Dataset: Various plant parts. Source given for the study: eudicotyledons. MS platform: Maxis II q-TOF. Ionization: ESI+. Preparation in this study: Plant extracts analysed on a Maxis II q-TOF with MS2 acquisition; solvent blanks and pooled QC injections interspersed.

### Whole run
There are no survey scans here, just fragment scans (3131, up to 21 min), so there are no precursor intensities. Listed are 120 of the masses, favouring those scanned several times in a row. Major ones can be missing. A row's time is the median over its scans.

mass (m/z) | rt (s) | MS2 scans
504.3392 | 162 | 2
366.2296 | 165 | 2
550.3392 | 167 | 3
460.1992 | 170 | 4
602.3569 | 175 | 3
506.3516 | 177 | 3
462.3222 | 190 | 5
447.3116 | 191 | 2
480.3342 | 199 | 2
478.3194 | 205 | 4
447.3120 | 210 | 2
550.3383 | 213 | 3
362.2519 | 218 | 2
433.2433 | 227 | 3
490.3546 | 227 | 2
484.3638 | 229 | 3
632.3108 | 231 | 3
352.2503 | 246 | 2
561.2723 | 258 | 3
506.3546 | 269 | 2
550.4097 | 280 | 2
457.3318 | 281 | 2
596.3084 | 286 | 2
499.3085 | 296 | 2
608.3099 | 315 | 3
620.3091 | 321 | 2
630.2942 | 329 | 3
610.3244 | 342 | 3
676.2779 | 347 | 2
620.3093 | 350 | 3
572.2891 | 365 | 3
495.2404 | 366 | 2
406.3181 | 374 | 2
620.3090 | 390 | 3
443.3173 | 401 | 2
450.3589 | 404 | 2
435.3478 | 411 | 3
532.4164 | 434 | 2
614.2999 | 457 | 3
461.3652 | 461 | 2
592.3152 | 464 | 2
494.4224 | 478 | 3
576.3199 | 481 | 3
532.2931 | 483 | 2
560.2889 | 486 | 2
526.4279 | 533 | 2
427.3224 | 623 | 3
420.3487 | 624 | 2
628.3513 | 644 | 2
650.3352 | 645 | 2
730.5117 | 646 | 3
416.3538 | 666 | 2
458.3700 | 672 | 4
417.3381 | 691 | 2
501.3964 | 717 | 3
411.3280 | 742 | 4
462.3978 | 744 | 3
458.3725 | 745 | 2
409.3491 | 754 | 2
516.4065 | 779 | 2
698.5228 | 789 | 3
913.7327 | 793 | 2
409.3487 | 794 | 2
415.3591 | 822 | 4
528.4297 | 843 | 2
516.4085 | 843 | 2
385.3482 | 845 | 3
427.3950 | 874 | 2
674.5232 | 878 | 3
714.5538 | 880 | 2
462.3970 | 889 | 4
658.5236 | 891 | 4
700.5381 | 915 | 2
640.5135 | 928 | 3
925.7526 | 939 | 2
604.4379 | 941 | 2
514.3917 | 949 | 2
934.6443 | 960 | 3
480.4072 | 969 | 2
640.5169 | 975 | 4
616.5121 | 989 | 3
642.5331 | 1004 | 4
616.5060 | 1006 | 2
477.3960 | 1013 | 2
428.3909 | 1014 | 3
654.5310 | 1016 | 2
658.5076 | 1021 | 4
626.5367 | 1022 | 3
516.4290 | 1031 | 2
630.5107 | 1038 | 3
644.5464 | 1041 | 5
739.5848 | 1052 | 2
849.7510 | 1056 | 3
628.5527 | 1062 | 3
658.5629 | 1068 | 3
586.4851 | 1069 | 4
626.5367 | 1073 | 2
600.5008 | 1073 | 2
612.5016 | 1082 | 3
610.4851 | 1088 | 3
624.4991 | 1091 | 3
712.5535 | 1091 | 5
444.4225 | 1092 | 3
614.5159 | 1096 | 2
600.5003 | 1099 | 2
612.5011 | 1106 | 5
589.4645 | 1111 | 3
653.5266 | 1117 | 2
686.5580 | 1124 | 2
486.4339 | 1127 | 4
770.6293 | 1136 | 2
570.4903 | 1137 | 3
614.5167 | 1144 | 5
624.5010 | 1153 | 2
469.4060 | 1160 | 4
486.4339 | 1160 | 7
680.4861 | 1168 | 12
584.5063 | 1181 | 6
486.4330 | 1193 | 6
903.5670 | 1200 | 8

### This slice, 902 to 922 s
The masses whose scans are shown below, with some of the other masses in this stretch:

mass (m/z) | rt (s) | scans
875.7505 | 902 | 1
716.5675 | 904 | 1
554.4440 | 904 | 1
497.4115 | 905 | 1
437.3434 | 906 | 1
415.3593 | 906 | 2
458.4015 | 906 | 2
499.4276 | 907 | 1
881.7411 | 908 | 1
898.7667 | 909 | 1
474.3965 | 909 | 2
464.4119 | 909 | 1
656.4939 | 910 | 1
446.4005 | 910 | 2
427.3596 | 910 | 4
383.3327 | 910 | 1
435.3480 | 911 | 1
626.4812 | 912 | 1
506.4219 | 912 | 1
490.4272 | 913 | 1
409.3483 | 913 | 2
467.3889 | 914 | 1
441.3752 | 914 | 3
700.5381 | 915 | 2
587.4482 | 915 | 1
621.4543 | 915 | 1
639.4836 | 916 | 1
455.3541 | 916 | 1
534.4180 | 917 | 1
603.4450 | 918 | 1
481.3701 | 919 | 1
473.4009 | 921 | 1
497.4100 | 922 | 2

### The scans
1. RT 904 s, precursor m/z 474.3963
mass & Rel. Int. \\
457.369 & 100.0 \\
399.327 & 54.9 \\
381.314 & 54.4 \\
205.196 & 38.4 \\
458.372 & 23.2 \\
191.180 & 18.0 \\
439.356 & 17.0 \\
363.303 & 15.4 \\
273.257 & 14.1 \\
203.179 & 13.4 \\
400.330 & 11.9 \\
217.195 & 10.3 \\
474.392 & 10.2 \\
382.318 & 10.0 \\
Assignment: Composition C30H52NO3+; not identified further. Estimated probability 1.00.
Assigned peaks:
  474.392 C30H52NO3+ precursor
  457.369 C30H49O3+ (loss of NH3)
  439.356 C30H47O2+ (loss of H2O + NH3)
  399.327 C27H43O2+ (loss of C3H9NO)
  381.314 C27H41O+
  363.303 C27H39+
  273.257 C20H33+
  217.195 C16H25+
  205.196 C15H25+

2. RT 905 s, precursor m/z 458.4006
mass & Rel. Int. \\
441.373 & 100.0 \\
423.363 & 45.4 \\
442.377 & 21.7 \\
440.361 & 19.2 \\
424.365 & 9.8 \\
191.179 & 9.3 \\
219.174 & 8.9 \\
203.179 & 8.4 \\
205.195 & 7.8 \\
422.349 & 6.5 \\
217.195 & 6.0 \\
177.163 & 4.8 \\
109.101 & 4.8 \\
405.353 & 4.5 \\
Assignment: Composition C30H52NO2+; not identified further. Estimated probability 1.00.
Assigned peaks:
  441.373 C30H49O2+ (loss of NH3)
  423.363 C30H47O+ (loss of H2O + NH3)
  405.353 C30H45+ (loss of 2 H2O + NH3)
  219.174 C15H23O+
  217.195 C16H25+
  205.195 C15H25+
  177.163 C13H21+
  109.101 C8H13+

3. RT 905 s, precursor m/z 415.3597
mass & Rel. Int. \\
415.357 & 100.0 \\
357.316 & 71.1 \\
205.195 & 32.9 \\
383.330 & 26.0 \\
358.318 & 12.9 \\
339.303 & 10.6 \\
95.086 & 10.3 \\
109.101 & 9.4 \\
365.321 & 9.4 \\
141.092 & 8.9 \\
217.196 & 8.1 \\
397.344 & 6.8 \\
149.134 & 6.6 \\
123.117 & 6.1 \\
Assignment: Composition C28H47O2+; not identified further. Estimated probability 0.99.
Assigned peaks:
  415.357 C28H47O2+ precursor
  397.344 C28H45O+ (loss of H2O)
  383.330 C27H43O+ (loss of CH4O)
  365.321 C27H41+
  357.316 C25H41O+ (loss of C3H6O)
  339.303 C25H39+ (loss of C3H8O2)
  217.196 C16H25+
  205.195 C15H25+
  141.092 C8H13O2+
  109.101 C8H13+
  95.086 C7H11+

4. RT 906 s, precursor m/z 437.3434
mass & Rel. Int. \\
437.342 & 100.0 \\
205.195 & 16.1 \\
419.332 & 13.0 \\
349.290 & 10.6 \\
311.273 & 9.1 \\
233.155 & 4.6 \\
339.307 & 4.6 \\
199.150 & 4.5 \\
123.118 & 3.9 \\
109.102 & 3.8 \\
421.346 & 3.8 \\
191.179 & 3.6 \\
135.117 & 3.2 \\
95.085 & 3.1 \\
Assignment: Composition C30H45O2+; not identified further. Estimated probability 0.92.
Assigned peaks:
  437.342 C30H45O2+ precursor
  419.332 C30H43O+ (loss of H2O)
  349.290 C26H37+ (loss of C4H8O2)
  339.307 C25H39+ (loss of C5H6O2)
  311.273 C23H35+
  205.195 C15H25+
  109.102 C8H13+
  95.085 C7H11+

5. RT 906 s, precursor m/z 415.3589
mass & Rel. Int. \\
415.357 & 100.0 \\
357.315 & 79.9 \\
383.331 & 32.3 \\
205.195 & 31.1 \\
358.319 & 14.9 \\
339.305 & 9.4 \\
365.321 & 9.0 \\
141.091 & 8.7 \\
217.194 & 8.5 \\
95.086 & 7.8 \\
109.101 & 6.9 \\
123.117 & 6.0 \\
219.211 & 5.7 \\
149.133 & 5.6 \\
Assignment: Composition C28H47O2+; not identified further. Estimated probability 0.99.
Assigned peaks:
  415.357 C28H47O2+ precursor
  383.331 C27H43O+ (loss of CH4O)
  365.321 C27H41+
  357.315 C25H41O+ (loss of C3H6O)
  339.305 C25H39+ (loss of C3H8O2)
  219.211 C16H27+
  217.194 C16H25+
  205.195 C15H25+
  141.091 C8H13O2+
  109.101 C8H13+
  95.086 C7H11+

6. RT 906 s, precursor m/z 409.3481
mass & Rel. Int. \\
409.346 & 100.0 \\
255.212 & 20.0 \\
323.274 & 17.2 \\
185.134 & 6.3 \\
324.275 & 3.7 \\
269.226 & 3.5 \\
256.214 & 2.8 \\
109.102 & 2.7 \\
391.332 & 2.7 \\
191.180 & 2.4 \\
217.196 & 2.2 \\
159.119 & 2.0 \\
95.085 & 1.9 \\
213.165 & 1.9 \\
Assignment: Tentative composition C29H45O+. Estimated probability 0.63.
Assigned peaks:
  409.346 C29H45O+ precursor
  323.274 C24H35+ (loss of C5H10O)
  269.226 C20H29+
  255.212 C19H27+
  217.196 C16H25+
  95.085 C7H11+

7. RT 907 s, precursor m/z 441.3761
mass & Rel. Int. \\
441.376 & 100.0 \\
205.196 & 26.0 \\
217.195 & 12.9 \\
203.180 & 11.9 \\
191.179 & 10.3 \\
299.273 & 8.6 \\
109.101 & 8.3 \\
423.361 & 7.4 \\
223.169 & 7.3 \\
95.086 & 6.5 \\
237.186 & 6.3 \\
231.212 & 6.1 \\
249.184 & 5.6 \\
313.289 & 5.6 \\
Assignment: Composition C30H49O2+; not identified further. Possibly formed in the source. Estimated probability 1.00.
Assigned peaks:
  441.376 C30H49O2+ precursor
  423.361 C30H47O+ (loss of H2O)
  313.289 C23H37+
  299.273 C22H35+
  249.184 C16H25O2+
  237.186 C15H25O2+
  223.169 C14H23O2+
  217.195 C16H25+
  205.196 C15H25+
  109.101 C8H13+
  95.086 C7H11+

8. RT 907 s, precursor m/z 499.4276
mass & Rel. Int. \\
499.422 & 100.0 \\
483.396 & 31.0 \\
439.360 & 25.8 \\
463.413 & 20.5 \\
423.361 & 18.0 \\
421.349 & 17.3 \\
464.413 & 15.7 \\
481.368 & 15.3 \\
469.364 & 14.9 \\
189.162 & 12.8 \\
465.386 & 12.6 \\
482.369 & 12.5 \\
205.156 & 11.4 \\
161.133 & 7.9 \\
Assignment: Tentative composition C32H55N2O2+. Another ion of the same compound would help confirm this.

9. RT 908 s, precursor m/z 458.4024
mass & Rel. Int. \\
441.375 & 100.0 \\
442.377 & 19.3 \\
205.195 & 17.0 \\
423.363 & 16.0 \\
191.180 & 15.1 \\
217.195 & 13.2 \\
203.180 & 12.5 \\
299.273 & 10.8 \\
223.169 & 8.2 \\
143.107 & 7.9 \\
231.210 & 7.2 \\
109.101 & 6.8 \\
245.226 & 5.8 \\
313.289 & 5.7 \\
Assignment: Composition C30H52NO2+; not identified further. Estimated probability 0.99.
Assigned peaks:
  441.375 C30H49O2+ (loss of NH3)
  423.363 C30H47O+ (loss of H2O + NH3)
  313.289 C23H37+
  299.273 C22H35+
  245.226 C18H29+
  231.210 C17H27+
  223.169 C14H23O2+
  217.195 C16H25+
  205.195 C15H25+
  143.107 C8H15O2+
  109.101 C8H13+

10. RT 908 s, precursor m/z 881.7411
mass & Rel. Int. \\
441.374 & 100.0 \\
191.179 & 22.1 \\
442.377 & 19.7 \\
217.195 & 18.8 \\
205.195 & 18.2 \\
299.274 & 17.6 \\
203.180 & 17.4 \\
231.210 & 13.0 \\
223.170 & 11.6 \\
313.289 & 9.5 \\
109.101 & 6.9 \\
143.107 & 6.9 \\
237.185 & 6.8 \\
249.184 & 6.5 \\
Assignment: Tentative composition C60H97O4+. Estimated probability 0.88.
Assigned peaks:
  441.374 C30H49O2+
  313.289 C23H37+
  299.274 C22H35+
  249.184 C16H25O2+
  237.185 C15H25O2+
  231.210 C17H27+
  223.170 C14H23O2+
  217.195 C16H25+
  205.195 C15H25+
  143.107 C8H15O2+
  109.101 C8H13+

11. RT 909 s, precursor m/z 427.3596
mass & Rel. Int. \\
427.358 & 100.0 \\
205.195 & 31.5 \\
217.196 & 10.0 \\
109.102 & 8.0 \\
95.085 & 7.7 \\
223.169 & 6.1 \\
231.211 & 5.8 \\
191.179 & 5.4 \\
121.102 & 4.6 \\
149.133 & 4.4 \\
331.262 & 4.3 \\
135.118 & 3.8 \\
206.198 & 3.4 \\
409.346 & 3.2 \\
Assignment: Composition C29H47O2+; not identified further. Estimated probability 0.99.
Assigned peaks:
  427.358 C29H47O2+ precursor
  409.346 C29H45O+ (loss of H2O)
  331.262 C22H35O2+ (loss of C7H12)
  231.211 C17H27+
  223.169 C14H23O2+
  217.196 C16H25+
  205.195 C15H25+
  109.102 C8H13+
  95.085 C7H11+

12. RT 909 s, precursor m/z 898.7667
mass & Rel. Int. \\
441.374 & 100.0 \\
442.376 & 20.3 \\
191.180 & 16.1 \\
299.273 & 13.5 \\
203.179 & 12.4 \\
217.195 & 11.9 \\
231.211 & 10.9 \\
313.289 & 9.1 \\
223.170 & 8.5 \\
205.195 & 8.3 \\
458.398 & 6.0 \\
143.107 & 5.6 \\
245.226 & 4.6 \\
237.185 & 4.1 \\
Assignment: Tentative composition C60H100NO4+. Another ion of the same compound would help confirm this. Estimated probability 0.80.
Assigned peaks:
  458.398 C30H52NO2+
  441.374 C30H49O2+
  313.289 C23H37+
  299.273 C22H35+
  245.226 C18H29+
  237.185 C15H25O2+
  231.211 C17H27+
  223.170 C14H23O2+
  217.195 C16H25+
  205.195 C15H25+
  143.107 C8H15O2+

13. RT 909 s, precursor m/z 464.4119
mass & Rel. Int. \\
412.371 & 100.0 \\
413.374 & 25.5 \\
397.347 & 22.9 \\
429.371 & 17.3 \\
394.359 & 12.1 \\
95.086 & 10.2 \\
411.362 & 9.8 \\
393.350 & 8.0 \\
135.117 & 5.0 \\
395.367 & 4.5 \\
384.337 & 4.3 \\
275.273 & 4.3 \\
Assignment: Ion C29H54NO3+, likely [M+NH4]+ of C29H50O3; structure open. Estimated probability 0.86.
Assigned peaks:
  429.371 C29H49O2+ (loss of H2O + NH3)
  412.371 C29H48O+•
  411.362 C29H47O+ (loss of 2 H2O + NH3)
  397.347 C28H45O+
  394.359 C29H46+•
  393.350 C29H45+
  275.273 C20H35+
  95.086 C7H11+

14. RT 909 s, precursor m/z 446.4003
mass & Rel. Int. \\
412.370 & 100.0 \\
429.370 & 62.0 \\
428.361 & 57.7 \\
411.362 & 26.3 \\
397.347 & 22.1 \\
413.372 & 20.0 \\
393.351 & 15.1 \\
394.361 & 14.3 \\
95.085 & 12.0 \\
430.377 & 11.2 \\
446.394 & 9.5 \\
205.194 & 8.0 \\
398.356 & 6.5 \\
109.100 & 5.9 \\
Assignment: Ion C29H52NO2+, likely [M+NH4]+ of C29H48O2; structure open. Estimated probability 0.88.
Assigned peaks:
  446.394 C29H52NO2+ precursor
  429.370 C29H49O2+ (loss of NH3)
  412.370 C29H48O+•
  411.362 C29H47O+ (loss of H2O + NH3)
  397.347 C28H45O+
  394.361 C29H46+•
  393.351 C29H45+ (loss of 2 H2O + NH3)
  205.194 C15H25+
  95.085 C7H11+

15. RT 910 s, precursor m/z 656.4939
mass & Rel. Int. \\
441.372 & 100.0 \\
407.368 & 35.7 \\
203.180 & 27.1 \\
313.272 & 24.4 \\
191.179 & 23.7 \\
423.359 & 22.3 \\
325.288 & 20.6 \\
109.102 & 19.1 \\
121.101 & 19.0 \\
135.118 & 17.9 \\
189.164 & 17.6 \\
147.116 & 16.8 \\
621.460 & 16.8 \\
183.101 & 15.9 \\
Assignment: Tentative composition C40H66NO6+. Estimated probability 0.75.
Assigned peaks:
  441.372 C30H49O2+
  407.368 C30H47+
  325.288 C24H37+
  313.272 C19H37O3+
  183.101 C10H15O3+
  147.116 C11H15+
  109.102 C8H13+

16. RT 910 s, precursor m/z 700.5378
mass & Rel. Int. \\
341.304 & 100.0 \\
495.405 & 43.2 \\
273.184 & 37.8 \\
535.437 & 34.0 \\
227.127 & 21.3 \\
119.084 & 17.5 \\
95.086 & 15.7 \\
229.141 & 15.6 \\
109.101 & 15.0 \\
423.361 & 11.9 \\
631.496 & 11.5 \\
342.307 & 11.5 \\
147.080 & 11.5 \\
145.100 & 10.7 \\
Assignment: Small ions: 109.101 C8H13+, 95.086 C7H11+.

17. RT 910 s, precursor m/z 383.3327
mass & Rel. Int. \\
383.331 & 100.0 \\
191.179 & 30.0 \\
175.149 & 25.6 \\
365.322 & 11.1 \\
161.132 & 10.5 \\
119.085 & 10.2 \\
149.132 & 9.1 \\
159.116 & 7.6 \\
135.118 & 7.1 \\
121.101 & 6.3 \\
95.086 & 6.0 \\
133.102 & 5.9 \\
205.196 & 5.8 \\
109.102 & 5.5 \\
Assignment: Composition C27H43O+; not identified further. Estimated probability 0.99.
Assigned peaks:
  383.331 C27H43O+ precursor
  365.322 C27H41+ (loss of H2O)
  205.196 C15H25+
  119.085 C9H11+
  109.102 C8H13+
  95.086 C7H11+

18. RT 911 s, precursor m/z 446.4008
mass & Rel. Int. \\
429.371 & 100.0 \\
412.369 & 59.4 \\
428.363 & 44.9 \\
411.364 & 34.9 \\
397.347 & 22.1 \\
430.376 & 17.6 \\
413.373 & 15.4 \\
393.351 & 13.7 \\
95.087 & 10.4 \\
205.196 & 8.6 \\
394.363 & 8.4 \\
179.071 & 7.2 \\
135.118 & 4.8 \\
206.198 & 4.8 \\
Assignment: Composition C29H52NO2+; not identified further. Estimated probability 0.98.
Assigned peaks:
  429.371 C29H49O2+ (loss of NH3)
  428.363 C29H48O2+•
  412.369 C29H48O+•
  411.364 C29H47O+ (loss of H2O + NH3)
  397.347 C28H45O+
  393.351 C29H45+ (loss of 2 H2O + NH3)
  205.196 C15H25+

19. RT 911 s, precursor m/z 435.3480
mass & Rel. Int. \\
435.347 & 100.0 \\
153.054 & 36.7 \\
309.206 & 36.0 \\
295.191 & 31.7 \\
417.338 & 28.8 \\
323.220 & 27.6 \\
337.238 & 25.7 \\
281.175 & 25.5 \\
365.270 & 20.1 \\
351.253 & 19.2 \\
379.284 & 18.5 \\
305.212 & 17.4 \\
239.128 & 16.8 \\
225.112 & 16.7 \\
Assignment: Tentative composition C27H47O4+. Estimated probability 0.78.
Assigned peaks:
  435.347 C27H47O4+ precursor
  417.338 C27H45O3+ (loss of H2O)
  379.284 C23H39O4+ (loss of C4H8)
  365.270 C22H37O4+ (loss of C5H10)
  351.253 C21H35O4+ (loss of C6H12)
  337.238 C20H33O4+ (loss of C7H14)
  323.220 C19H31O4+
  309.206 C18H29O4+
  305.212 C19H29O3+
  295.191 C17H27O4+
  281.175 C16H25O4+
  239.128 C13H19O4+
  225.112 C12H17O4+
  153.054 C8H9O3+

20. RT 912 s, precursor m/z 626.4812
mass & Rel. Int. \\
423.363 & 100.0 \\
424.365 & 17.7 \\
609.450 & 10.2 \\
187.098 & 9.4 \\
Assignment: Tentative composition C39H64NO5+. Estimated probability 0.68.
Assigned peaks:
  609.450 C39H61O5+ (loss of NH3)
  423.363 C30H47O+
  187.098 C9H15O4+
Candidates for C39H60O5 [M+NH4]+, with the chance of each:
  0.26 C=C(C)C1CCC2(COC(=O)CC3(CC(=O)O)CCCC3)CCC3(C)C(CCC4C5(C)CCC(=O)C(C)(C)C5CCC43C)C12
  0.74 something else

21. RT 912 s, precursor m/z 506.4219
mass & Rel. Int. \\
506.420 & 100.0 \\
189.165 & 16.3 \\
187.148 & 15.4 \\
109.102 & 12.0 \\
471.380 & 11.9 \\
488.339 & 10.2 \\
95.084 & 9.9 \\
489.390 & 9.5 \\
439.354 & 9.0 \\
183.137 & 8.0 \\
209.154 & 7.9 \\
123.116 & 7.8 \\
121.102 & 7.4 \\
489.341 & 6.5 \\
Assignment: Tentative composition C31H56NO4+.

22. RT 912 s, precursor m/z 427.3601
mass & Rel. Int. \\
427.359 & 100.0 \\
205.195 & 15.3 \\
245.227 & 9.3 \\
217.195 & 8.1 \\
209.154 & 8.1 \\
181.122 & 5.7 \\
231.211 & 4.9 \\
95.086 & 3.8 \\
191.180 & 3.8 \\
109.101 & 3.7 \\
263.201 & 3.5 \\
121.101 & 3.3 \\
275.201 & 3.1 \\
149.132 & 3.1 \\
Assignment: Composition C29H47O2+; not identified further. Estimated probability 1.00.
Assigned peaks:
  427.359 C29H47O2+ precursor
  275.201 C18H27O2+
  263.201 C17H27O2+
  245.227 C18H29+
  231.211 C17H27+
  217.195 C16H25+
  209.154 C13H21O2+
  205.195 C15H25+
  181.122 C11H17O2+
  109.101 C8H13+
  95.086 C7H11+

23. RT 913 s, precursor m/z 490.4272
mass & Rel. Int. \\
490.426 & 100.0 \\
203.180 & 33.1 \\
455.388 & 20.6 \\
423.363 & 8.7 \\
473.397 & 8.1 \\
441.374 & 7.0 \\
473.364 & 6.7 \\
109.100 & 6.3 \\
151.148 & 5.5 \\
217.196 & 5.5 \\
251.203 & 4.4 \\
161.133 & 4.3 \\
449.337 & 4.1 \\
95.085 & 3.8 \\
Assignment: Composition C31H56NO3+; not identified further. Estimated probability 0.99.
Assigned peaks:
  490.426 C31H56NO3+ precursor
  473.397 C31H53O3+ (loss of NH3)
  455.388 C31H51O2+ (loss of H2O + NH3)
  441.374 C30H49O2+
  423.363 C30H47O+
  217.196 C16H25+
  151.148 C11H19+
  109.100 C8H13+
  95.085 C7H11+

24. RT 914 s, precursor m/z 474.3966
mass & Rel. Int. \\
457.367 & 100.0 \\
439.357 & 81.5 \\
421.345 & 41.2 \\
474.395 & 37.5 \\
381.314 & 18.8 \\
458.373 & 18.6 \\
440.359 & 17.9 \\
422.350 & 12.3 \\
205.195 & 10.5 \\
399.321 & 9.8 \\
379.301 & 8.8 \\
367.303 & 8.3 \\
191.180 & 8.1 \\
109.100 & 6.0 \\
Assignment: Composition C30H52NO3+; not identified further. Estimated probability 1.00.
Assigned peaks:
  474.395 C30H52NO3+ precursor
  457.367 C30H49O3+ (loss of NH3)
  439.357 C30H47O2+ (loss of H2O + NH3)
  421.345 C30H45O+ (loss of 2 H2O + NH3)
  381.314 C27H41O+
  379.301 C27H39O+
  205.195 C15H25+
  109.100 C8H13+

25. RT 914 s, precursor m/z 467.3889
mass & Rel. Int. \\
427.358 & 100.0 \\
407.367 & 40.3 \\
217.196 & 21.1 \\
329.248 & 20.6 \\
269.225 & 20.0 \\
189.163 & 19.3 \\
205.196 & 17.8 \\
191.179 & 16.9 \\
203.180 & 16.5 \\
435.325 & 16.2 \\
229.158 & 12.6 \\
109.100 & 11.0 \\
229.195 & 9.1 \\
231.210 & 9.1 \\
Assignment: Composition C32H51O2+; not identified further. Estimated probability 0.94.
Assigned peaks:
  427.358 C29H47O2+ (loss of C3H4)
  407.367 C30H47+ (loss of C2H4O2)
  329.248 C22H33O2+
  269.225 C20H29+
  231.210 C17H27+
  229.195 C17H25+
  229.158 C16H21O+
  217.196 C16H25+
  205.196 C15H25+
  109.100 C8H13+

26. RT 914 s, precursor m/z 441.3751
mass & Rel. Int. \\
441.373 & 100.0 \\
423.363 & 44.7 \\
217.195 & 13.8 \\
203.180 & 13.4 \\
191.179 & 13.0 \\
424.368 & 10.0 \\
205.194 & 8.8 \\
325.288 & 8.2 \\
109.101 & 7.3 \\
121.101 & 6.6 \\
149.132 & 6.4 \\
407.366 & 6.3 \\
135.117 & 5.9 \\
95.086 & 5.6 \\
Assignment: Composition C30H49O2+; not identified further. Estimated probability 1.00.
Assigned peaks:
  441.373 C30H49O2+ precursor
  423.363 C30H47O+ (loss of H2O)
  325.288 C24H37+
  217.195 C16H25+
  205.194 C15H25+
  109.101 C8H13+
  95.086 C7H11+

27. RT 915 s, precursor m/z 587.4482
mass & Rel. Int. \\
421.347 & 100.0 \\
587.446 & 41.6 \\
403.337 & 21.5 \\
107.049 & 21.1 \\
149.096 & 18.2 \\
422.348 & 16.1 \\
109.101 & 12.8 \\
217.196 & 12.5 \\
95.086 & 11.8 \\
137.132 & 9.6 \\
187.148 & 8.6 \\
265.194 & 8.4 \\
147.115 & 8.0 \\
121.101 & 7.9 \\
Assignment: Tentative composition C40H59O3+. Estimated probability 0.84.
Assigned peaks:
  587.446 C40H59O3+ precursor
  421.347 C30H45O+
  403.337 C30H43+
  265.194 C20H25+
  217.196 C16H25+
  187.148 C14H19+
  149.096 C10H13O+
  137.132 C10H17+
  109.101 C8H13+
  107.049 C7H7O+
  95.086 C7H11+

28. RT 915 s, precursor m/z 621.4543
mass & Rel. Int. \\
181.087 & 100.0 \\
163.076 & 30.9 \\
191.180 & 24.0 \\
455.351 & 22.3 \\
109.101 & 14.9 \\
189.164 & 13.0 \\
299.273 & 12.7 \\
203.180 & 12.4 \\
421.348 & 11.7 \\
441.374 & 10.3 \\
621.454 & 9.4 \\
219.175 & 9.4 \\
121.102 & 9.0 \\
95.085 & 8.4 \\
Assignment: Tentative composition C40H61O5+. Estimated probability 0.63.
Assigned peaks:
  621.454 C40H61O5+ precursor
  455.351 C30H47O3+
  441.374 C30H49O2+
  421.348 C30H45O+
  299.273 C22H35+
  219.175 C15H23O+
  181.087 C10H13O3+
  163.076 C10H11O2+
  109.101 C8H13+
  95.085 C7H11+

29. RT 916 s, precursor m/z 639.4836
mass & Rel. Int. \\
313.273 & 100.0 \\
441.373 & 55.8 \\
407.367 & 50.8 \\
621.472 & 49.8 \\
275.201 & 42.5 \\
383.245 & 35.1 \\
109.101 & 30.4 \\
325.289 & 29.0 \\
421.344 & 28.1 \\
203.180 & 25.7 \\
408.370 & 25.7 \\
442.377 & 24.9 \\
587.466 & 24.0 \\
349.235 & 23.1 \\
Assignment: Neutral losses: H2O to 621.472. Small ions: 109.101 C8H13+.

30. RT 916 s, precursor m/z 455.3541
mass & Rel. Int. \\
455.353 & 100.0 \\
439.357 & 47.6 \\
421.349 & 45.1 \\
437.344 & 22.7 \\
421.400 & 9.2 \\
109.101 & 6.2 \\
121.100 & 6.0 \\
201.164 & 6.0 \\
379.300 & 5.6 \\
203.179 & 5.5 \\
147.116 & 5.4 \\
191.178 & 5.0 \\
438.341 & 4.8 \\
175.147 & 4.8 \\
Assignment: Composition C30H47O3+; not identified further.

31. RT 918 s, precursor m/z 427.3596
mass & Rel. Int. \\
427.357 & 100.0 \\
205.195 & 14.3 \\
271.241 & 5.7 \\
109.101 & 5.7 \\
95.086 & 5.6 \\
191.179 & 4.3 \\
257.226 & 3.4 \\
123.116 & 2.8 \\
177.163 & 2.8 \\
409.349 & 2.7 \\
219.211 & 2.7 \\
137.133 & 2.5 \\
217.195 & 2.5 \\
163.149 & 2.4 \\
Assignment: Ion C29H47O2+, likely [M+H]+ of C29H46O2; structure open. Estimated probability 0.83.
Assigned peaks:
  427.357 C29H47O2+ precursor
  271.241 C20H31+
  257.226 C19H29+
  219.211 C16H27+
  217.195 C16H25+
  205.195 C15H25+
  177.163 C13H21+
  137.133 C10H17+
  109.101 C8H13+
  95.086 C7H11+

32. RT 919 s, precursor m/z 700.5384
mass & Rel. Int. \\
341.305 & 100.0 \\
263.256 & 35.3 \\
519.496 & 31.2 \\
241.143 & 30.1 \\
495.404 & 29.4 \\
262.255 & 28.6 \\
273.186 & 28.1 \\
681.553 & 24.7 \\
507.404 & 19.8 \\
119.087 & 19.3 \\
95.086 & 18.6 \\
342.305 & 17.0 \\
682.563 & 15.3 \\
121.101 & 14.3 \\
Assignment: Small ions: 95.086 C7H11+.

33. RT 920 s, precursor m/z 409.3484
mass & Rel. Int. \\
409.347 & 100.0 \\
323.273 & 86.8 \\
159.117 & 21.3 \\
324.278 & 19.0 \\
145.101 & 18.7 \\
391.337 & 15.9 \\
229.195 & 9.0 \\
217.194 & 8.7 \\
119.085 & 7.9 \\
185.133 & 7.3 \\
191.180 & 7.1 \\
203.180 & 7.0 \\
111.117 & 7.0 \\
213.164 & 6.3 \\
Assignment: Composition C29H45O+; not identified further. Estimated probability 0.99.
Assigned peaks:
  409.347 C29H45O+ precursor
  391.337 C29H43+ (loss of H2O)
  323.273 C24H35+ (loss of C5H10O)
  229.195 C17H25+
  217.194 C16H25+
  213.164 C16H21+
  185.133 C14H17+
  159.117 C12H15+
  145.101 C11H13+
  119.085 C9H11+
  111.117 C8H15+

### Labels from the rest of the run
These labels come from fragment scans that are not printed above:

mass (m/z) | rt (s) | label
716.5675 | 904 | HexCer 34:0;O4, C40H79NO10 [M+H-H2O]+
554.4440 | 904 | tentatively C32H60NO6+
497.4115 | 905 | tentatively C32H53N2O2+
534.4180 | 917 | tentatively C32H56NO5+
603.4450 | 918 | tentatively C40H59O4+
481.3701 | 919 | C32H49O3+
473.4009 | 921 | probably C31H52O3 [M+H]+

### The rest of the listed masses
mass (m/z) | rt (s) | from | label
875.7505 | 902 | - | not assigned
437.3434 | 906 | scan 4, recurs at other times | C30H45O2+ (perhaps background, or a peak's tail)
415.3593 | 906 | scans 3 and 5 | C28H47O2+
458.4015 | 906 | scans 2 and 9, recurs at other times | C30H52NO2+ (perhaps background, or a peak's tail)
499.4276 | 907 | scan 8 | tentatively C32H55N2O2+
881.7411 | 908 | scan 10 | tentatively C60H97O4+
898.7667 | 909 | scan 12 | tentatively C60H100NO4+
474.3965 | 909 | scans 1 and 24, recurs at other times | C30H52NO3+ (perhaps background, or a peak's tail)
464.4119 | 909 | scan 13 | probably C29H50O3 [M+NH4]+
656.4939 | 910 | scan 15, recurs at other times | tentatively C40H66NO6+ (perhaps background, or a peak's tail)
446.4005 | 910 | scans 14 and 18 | probably C29H48O2 [M+NH4]+
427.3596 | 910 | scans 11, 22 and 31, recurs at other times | probably C29H46O2 [M+H]+ (perhaps background, or a peak's tail)
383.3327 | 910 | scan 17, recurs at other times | C27H43O+ (perhaps background, or a peak's tail)
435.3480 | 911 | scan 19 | tentatively C27H47O4+
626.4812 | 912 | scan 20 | tentatively C39H64NO5+
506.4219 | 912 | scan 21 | tentatively C31H56NO4+
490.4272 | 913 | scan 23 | C31H56NO3+
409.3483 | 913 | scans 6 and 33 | tentatively C29H45O+
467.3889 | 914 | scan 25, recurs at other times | C32H51O2+ (perhaps background, or a peak's tail)
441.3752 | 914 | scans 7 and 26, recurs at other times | C30H49O2+ (perhaps background, or a peak's tail)
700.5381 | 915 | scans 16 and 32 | not assigned
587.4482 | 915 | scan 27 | tentatively C40H59O3+
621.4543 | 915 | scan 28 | tentatively C40H61O5+
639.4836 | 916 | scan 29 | not assigned
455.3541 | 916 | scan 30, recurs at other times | probably C30H47O3+ (perhaps background, or a peak's tail)
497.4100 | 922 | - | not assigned